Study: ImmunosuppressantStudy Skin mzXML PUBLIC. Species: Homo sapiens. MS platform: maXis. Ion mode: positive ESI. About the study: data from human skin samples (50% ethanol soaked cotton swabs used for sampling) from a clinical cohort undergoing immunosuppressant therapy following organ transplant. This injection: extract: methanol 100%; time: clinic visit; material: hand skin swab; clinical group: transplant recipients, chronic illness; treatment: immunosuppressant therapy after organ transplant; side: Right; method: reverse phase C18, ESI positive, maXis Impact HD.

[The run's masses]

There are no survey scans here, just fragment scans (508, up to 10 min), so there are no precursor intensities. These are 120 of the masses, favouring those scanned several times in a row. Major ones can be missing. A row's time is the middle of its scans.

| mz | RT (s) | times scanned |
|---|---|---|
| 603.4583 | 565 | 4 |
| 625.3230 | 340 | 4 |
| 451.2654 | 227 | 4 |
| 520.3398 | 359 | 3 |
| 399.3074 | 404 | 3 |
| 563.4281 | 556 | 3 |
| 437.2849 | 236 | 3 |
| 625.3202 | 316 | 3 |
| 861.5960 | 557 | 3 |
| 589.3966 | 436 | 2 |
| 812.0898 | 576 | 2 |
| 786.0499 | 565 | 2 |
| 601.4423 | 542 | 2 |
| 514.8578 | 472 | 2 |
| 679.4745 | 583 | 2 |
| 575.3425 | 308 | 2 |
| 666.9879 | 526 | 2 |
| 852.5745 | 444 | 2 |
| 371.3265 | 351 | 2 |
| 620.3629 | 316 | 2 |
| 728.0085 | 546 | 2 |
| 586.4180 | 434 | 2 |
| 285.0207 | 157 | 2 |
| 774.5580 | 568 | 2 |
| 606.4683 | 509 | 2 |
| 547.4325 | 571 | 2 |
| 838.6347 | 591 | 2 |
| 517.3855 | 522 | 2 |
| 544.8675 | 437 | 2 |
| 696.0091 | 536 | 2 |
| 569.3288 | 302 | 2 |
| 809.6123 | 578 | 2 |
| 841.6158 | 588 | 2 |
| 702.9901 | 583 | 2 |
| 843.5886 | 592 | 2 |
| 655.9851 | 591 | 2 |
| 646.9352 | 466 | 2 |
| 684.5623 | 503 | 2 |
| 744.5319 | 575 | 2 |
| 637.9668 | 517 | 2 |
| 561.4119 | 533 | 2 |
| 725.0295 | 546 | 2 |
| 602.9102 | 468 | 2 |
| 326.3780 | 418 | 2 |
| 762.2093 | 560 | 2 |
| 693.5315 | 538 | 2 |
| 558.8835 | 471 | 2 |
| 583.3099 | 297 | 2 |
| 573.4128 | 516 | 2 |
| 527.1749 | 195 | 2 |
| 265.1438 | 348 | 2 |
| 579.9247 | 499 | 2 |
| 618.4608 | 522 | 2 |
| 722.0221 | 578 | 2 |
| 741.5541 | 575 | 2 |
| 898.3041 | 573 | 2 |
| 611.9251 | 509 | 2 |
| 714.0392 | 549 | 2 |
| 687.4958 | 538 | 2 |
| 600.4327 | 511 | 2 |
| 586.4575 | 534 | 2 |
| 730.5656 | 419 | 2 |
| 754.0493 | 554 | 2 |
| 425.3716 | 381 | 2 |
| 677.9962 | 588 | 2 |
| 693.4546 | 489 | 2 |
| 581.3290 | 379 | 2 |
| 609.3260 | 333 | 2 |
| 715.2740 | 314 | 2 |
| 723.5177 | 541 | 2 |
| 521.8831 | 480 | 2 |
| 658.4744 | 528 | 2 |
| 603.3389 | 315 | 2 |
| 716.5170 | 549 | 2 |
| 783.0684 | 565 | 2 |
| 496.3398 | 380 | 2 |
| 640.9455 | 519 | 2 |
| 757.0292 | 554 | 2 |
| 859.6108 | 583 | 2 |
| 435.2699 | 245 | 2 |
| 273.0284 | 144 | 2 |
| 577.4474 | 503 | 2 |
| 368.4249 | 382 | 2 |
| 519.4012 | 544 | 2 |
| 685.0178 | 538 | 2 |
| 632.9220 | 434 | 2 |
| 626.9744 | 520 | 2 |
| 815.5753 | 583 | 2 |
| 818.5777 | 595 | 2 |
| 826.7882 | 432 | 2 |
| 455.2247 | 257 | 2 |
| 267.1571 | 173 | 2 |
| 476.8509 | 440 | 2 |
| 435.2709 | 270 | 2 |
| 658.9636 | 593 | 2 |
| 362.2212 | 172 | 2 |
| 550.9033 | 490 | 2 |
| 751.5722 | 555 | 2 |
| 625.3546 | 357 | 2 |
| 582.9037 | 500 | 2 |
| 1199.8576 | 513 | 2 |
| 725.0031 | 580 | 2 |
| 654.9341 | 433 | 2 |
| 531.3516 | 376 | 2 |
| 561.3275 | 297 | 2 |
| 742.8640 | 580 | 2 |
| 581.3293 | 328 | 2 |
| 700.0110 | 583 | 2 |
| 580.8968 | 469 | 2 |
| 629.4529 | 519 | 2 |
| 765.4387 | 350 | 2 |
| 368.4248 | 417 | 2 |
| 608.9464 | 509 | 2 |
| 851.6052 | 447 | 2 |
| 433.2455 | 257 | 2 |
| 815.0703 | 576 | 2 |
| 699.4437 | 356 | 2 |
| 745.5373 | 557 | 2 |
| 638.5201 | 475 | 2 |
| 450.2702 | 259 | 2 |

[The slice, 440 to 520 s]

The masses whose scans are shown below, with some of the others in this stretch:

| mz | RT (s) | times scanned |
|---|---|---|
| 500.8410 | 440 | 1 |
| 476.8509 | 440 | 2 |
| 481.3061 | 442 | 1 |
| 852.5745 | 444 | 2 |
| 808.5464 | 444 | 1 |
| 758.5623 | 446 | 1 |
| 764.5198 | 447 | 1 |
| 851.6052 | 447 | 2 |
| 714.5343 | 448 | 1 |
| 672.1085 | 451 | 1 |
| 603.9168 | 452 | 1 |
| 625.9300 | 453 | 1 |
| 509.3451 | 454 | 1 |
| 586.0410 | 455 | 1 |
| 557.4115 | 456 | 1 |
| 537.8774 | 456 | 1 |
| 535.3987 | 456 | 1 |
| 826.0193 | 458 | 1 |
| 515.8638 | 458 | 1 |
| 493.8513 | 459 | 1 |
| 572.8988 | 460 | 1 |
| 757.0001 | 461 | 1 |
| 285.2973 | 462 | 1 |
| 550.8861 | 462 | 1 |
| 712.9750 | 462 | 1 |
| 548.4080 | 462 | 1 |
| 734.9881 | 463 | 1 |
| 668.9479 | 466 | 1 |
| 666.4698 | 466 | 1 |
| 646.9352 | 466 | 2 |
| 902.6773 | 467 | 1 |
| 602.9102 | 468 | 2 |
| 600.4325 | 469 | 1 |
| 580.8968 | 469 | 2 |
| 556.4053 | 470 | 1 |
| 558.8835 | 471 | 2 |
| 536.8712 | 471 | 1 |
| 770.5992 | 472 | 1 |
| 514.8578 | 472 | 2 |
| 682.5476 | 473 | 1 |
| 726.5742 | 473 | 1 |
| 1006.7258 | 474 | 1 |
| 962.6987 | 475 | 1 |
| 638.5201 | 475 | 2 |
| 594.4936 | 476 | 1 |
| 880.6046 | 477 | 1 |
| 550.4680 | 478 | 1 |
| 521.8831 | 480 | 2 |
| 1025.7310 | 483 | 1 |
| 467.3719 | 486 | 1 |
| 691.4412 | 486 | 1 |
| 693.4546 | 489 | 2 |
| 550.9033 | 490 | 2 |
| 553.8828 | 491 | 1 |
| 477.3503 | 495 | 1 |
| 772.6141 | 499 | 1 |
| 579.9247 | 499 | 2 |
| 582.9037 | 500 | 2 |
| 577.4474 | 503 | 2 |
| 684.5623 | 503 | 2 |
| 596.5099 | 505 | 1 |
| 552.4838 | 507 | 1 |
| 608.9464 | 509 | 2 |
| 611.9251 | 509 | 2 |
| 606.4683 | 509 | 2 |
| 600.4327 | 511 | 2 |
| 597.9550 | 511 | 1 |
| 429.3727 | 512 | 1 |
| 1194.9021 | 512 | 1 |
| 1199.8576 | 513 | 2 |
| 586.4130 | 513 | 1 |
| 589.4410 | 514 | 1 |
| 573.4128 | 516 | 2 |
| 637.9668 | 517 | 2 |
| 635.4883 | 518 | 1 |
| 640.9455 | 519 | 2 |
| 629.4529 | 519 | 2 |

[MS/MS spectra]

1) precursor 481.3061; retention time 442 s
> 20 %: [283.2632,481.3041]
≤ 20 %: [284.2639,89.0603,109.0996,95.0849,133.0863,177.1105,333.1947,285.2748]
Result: Low-mass fragments fit 95.0849 C7H11+, 89.0603 C4H9O2+. No confident formula. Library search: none.

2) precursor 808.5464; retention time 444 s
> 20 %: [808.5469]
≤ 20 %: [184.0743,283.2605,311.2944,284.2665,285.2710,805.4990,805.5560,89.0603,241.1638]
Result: Ion formula probably C45H79NO9P+.
Fragment ions: 184.0743 C5H15NO4P+; 311.2944 C20H39O2+; 808.5469 C45H79NO9P+ precursor

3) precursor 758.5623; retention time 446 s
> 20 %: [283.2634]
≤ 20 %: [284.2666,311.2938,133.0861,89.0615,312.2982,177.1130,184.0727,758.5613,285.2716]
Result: Likely CCCCCCCCCCCCCCCC(=O)OCCOCCOCCOCCOCCOCCOCCOCCOCCOCCOCCO or a close isomer (C38H76O13, [M+NH4]+). Confidence 0.71.
Fragment ions: 133.0861 C6H13O3+; 283.2634 C18H35O2+; 311.2938 C20H39O2+; 758.5613 C38H80NO13+ precursor

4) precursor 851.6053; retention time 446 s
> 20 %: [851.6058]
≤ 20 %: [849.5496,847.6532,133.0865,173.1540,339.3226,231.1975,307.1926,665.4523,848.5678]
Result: Ion formula C43H88NaO14+; adduct and structure open. Another ion of the same compound would help confirm this.

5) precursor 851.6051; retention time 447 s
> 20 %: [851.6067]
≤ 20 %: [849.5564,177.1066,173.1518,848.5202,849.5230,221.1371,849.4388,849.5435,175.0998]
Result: Ion formula probably C43H88NaO14+. Another ion of the same compound would help confirm this.

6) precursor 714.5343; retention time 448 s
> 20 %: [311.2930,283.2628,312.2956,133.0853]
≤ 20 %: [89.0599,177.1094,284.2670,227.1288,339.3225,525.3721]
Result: Tentatively CCCCCCCCCCCCCCCC(=O)OCCOCCOCCOCCOCCOCCOCCOCCOCCOCCO or a related isomer (C36H72O12, [M+NH4]+). A better scan would help confirm this. Confidence 0.68.
Fragment ions: 89.0599 C4H9O2+; 133.0853 C6H13O3+; 227.1288 C12H19O4+; 283.2628 C18H35O2+; 311.2930 C20H39O2+

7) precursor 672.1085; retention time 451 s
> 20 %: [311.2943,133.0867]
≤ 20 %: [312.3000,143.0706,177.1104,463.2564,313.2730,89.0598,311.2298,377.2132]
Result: Low-mass fragments fit 133.0867 C6H13O3+, 89.0598 C4H9O2+. Often a marker: 133.0867 (polyethylene glycol unit); isomers are possible. No confident formula. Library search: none.

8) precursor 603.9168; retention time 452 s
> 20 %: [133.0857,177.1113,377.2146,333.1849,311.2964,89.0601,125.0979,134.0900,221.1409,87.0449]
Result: Low-mass fragments fit 89.0601 C4H9O2+, 87.0449 C4H7O2+. Often a marker: 89.0601 (polyethylene glycol unit); isomers are possible. No confident formula. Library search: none.

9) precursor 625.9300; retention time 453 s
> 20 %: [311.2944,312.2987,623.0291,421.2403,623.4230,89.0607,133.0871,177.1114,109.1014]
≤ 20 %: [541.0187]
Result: Low-mass fragments fit 109.1014 C8H13+, 89.0607 C4H9O2+. Often a marker: 89.0607 (polyethylene glycol unit); isomers are possible. No confident formula. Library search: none.

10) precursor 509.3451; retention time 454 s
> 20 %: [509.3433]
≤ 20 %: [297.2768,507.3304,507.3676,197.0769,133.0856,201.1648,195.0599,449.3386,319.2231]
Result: No confident formula. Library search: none.

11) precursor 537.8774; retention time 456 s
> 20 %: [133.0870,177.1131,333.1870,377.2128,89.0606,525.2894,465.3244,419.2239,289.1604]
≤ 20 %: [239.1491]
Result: Low-mass fragments fit 133.0870 C6H13O3+, 89.0606 C4H9O2+. Often a marker: 133.0870 (polyethylene glycol unit), 89.0606 (polyethylene glycol unit); isomers are possible. No confident formula. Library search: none.

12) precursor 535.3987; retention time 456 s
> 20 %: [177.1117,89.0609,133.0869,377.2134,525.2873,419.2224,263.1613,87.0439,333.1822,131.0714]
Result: Ion formula probably C32H55O6+.

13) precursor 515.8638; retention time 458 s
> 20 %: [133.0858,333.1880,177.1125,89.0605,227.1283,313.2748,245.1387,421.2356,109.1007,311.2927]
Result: Low-mass fragments fit 109.1007 C8H13+, 89.0605 C4H9O2+. Often a marker: 89.0605 (polyethylene glycol unit); isomers are possible. No confident formula. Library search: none.

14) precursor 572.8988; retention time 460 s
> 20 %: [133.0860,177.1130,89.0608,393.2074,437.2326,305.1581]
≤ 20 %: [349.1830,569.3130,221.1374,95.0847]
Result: Low-mass fragments fit 89.0608 C4H9O2+. Often a marker: 89.0608 (polyethylene glycol unit); isomers are possible. No confident formula. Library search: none.

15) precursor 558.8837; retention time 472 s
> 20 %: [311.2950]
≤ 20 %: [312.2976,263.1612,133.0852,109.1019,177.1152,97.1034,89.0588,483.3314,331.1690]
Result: Low-mass fragments fit 109.1019 C8H13+, 89.0588 C4H9O2+. No confident formula. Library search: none.

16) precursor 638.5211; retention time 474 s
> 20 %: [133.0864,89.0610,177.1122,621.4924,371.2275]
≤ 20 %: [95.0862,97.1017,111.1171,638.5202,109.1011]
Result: Tentatively CCCCCCCCC=CCCCCCCCCOCCOCCOCCOCCOCCOCCOCCOCCO or a related isomer (C34H68O9, [M+NH4]+). Confidence 0.55.
Fragment ions: 95.0862 C7H11+; 97.1017 C7H13+; 109.1011 C8H13+; 111.1171 C8H15+; 371.2275 C16H35O9+; 621.4924 C34H69O9+ (NH3 lost); 638.5202 C34H72NO9+ precursor

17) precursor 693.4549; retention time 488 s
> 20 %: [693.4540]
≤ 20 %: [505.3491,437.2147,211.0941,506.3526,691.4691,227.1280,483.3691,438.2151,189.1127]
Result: Ion formula probably C37H66NaO10+.
Fragment ions: 189.1127 C9H17O4+; 211.0941 C9H16NaO4+; 227.1280 C12H19O4+; 437.2147 C21H34NaO8+; 483.3691 C28H51O6+; 505.3491 C28H50NaO6+; 693.4540 C37H66NaO10+ precursor

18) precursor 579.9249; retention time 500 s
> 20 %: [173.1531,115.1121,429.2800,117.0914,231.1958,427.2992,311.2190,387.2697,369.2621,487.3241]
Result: Low-mass fragments fit 117.0914 C6H13O2+, 115.1121 C7H15O+. No confident formula. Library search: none.

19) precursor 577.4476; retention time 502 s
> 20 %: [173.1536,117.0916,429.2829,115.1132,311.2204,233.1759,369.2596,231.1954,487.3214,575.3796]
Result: Ion formula probably C35H61O6+. A better scan would help confirm this.

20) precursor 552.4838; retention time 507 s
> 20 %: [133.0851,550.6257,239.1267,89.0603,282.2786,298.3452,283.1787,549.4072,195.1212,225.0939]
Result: Ion formula probably C30H66NO7+.

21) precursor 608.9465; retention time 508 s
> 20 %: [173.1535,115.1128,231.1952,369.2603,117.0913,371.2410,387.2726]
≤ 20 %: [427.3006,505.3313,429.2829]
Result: Low-mass fragments fit 117.0913 C6H13O2+, 115.1128 C7H15O+. No confident formula. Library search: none.

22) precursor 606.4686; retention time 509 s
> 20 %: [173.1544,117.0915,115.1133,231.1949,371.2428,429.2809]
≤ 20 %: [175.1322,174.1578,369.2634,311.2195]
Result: Low-mass fragments fit 173.1544 C10H21O2+, 117.0915 C6H13O2+. No confident formula. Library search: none.

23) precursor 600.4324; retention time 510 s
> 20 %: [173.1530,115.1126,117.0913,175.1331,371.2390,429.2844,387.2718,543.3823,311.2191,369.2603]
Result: Low-mass fragments fit 117.0913 C6H13O2+, 115.1126 C7H15O+. No confident formula. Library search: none.

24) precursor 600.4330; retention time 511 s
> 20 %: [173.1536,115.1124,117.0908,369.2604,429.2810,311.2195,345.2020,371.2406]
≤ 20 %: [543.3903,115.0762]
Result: Low-mass fragments fit 115.1124 C7H15O+, 115.0762 C6H11O2+. No confident formula. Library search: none.

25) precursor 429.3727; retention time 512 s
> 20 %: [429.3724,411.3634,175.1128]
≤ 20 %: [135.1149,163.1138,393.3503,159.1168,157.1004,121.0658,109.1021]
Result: Likely formula C29H48O2 ([M+H]+, ion C29H49O2+). Confidence 0.84.
Fragment ions: 109.1021 C8H13+; 121.0658 C8H9O+; 157.1004 C12H13+; 159.1168 C12H15+; 175.1128 C12H15O+; 393.3503 C29H45+ (2 H2O lost); 411.3634 C29H47O+ (H2O lost); 429.3724 C29H49O2+ precursor
Ranked candidates for C29H48O2 [M+H]+: CCC(CCC(C)C1CCC2C3C(=O)C=C4CC(O)CCC4(C)C3CCC12C)C(C)C, p=25%; 6alpha-hydroxystigmast-4-en-3-one, CCC(CCC(C)C1CCC2C3CC(O)C4=CC(=O)CCC4(C)C3CCC12C)C(C)C, p=11%; CC(C)CCCC(C)C1CCC2C3CC=C4C(C)(C)C(=O)C(O)CC4(C)C3CCC12C, p=3%; not listed, p=61%

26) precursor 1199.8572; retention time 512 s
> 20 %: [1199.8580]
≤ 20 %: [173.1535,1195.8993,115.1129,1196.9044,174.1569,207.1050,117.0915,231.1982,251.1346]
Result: Low-mass fragments fit 117.0915 C6H13O2+. No confident formula. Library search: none.

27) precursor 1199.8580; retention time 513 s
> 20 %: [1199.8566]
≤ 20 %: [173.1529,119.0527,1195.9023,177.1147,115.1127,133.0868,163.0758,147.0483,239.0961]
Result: Low-mass fragments fit 133.0868 C6H13O3+, 115.1127 C7H15O+. Often a marker: 133.0868 (polyethylene glycol unit); isomers are possible. No confident formula. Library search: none.

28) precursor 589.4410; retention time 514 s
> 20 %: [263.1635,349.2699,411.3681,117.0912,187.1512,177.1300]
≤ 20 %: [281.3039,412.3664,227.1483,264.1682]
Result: No confident formula. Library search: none.

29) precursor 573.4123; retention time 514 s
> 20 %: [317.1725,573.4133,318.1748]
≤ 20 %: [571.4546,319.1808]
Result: Ion formula probably C33H58NaO6+. Another ion of the same compound would help confirm this. Confidence 0.66.
Fragment ions: 317.1725 C17H26NaO4+; 573.4133 C33H58NaO6+ precursor

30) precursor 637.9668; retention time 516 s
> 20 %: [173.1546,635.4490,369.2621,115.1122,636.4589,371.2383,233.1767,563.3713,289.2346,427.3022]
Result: Low-mass fragments fit 173.1546 C10H21O2+, 115.1122 C7H15O+. No confident formula. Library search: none.

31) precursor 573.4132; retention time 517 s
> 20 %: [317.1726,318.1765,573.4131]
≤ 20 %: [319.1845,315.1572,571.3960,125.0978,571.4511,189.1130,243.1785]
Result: Ion formula probably C33H58NaO6+. Another ion of the same compound would help confirm this. Confidence 0.61.
Fragment ions: 317.1726 C17H26NaO4+; 573.4131 C33H58NaO6+ precursor

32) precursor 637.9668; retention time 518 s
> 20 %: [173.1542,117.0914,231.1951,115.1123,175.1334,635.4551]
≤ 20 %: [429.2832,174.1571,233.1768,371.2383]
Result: Low-mass fragments fit 173.1542 C10H21O2+, 117.0914 C6H13O2+, 115.1123 C7H15O+. No confident formula. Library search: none.

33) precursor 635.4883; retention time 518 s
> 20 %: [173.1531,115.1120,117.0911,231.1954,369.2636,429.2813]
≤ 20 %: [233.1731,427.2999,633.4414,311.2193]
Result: Ion formula probably C38H67O7+. A better scan would help confirm this. Confidence 0.84.
Fragment ions: 115.1120 C7H15O+; 117.0911 C6H13O2+; 173.1531 C10H21O2+; 231.1954 C13H27O3+; 369.2636 C21H37O5+

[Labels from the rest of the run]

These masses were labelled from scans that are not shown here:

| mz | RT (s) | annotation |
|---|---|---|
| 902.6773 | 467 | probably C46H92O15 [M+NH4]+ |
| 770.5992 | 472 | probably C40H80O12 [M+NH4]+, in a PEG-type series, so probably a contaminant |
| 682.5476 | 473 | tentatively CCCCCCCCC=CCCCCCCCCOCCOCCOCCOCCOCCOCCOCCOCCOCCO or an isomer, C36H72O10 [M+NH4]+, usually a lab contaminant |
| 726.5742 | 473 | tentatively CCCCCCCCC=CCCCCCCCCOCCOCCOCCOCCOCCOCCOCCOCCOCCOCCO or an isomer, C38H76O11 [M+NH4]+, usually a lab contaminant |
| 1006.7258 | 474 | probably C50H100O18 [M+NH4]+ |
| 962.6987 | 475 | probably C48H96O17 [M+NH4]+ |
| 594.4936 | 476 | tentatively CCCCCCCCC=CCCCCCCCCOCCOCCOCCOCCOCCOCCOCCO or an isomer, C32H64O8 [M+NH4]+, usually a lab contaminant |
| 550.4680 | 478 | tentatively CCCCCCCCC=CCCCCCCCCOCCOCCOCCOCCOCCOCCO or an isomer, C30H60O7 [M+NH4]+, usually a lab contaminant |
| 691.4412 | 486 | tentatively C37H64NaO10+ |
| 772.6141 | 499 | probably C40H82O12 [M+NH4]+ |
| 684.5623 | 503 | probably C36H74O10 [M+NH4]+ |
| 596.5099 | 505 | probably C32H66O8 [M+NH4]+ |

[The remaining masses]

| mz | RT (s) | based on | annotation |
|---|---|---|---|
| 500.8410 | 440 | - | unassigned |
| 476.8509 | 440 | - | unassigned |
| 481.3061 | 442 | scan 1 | unassigned |
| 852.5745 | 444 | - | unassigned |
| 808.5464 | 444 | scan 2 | tentatively C45H79NO9P+ |
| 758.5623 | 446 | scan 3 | likely CCCCCCCCCCCCCCCC(=O)OCCOCCOCCOCCOCCOCCOCCOCCOCCOCCOCCO or an isomer, C38H76O13 [M+NH4]+, usually a lab contaminant |
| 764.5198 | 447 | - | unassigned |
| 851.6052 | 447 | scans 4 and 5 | probably C43H88NaO14+ |
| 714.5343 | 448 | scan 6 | tentatively CCCCCCCCCCCCCCCC(=O)OCCOCCOCCOCCOCCOCCOCCOCCOCCOCCO or an isomer, C36H72O12 [M+NH4]+, usually a lab contaminant |
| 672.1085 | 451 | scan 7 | unassigned |
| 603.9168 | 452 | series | likely a PEG-type polymer or detergent, one of a series 44.026 Da apart in neutral mass |
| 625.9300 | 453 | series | likely a PEG-type polymer or detergent, one of a series 44.026 Da apart in neutral mass |
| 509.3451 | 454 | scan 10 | unassigned |
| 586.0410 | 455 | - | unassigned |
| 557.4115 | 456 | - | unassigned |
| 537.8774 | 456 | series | likely a PEG-type polymer or detergent, one of a series 44.026 Da apart in neutral mass |
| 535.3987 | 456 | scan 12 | tentatively C32H55O6+ |
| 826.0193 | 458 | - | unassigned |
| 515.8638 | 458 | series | likely a PEG-type polymer or detergent, one of a series 44.026 Da apart in neutral mass |
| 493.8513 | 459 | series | likely a PEG-type polymer or detergent, one of a series 44.026 Da apart in neutral mass |
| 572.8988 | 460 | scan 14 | unassigned |
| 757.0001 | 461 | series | likely a PEG-type polymer or detergent, one of a series 44.026 Da apart in neutral mass |
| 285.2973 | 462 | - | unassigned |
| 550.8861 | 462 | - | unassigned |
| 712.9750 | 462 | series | likely a PEG-type polymer or detergent, one of a series 44.026 Da apart in neutral mass |
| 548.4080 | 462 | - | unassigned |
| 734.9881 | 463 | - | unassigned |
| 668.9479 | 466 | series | likely a PEG-type polymer or detergent, one of a series 44.026 Da apart in neutral mass |
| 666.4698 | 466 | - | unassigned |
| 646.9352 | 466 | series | likely a PEG-type polymer or detergent, one of a series 44.026 Da apart in neutral mass |
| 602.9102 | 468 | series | likely a PEG-type polymer or detergent, one of a series 44.026 Da apart in neutral mass |
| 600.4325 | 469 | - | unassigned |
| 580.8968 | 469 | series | likely a PEG-type polymer or detergent, one of a series 44.026 Da apart in neutral mass |
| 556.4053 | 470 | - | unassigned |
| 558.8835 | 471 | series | likely a PEG-type polymer or detergent, one of a series 44.026 Da apart in neutral mass |
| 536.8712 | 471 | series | likely a PEG-type polymer or detergent, one of a series 44.026 Da apart in neutral mass |
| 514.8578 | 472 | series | likely a PEG-type polymer or detergent, one of a series 44.026 Da apart in neutral mass |
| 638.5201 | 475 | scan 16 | tentatively CCCCCCCCC=CCCCCCCCCOCCOCCOCCOCCOCCOCCOCCOCCO or an isomer, C34H68O9 [M+NH4]+, usually a lab contaminant |
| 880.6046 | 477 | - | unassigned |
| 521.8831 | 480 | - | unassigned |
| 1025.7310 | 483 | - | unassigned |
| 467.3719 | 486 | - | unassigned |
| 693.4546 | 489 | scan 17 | tentatively C37H66NaO10+ |
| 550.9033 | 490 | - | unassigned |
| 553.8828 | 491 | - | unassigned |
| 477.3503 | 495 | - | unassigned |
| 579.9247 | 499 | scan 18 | unassigned |
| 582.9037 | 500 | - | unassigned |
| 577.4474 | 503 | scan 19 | tentatively C35H61O6+ |
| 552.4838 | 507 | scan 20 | tentatively C30H66NO7+ |
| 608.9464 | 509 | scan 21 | unassigned |
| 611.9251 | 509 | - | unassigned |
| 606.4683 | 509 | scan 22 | unassigned |
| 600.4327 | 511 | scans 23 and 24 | unassigned |
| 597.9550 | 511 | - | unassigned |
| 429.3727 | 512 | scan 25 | probably C29H48O2 [M+H]+ |
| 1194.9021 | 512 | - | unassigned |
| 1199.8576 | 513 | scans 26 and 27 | unassigned |
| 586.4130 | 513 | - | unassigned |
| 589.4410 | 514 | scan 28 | unassigned |
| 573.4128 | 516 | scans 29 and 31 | tentatively C33H58NaO6+ |
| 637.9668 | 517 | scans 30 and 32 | unassigned |
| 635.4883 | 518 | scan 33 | tentatively C38H67O7+ |
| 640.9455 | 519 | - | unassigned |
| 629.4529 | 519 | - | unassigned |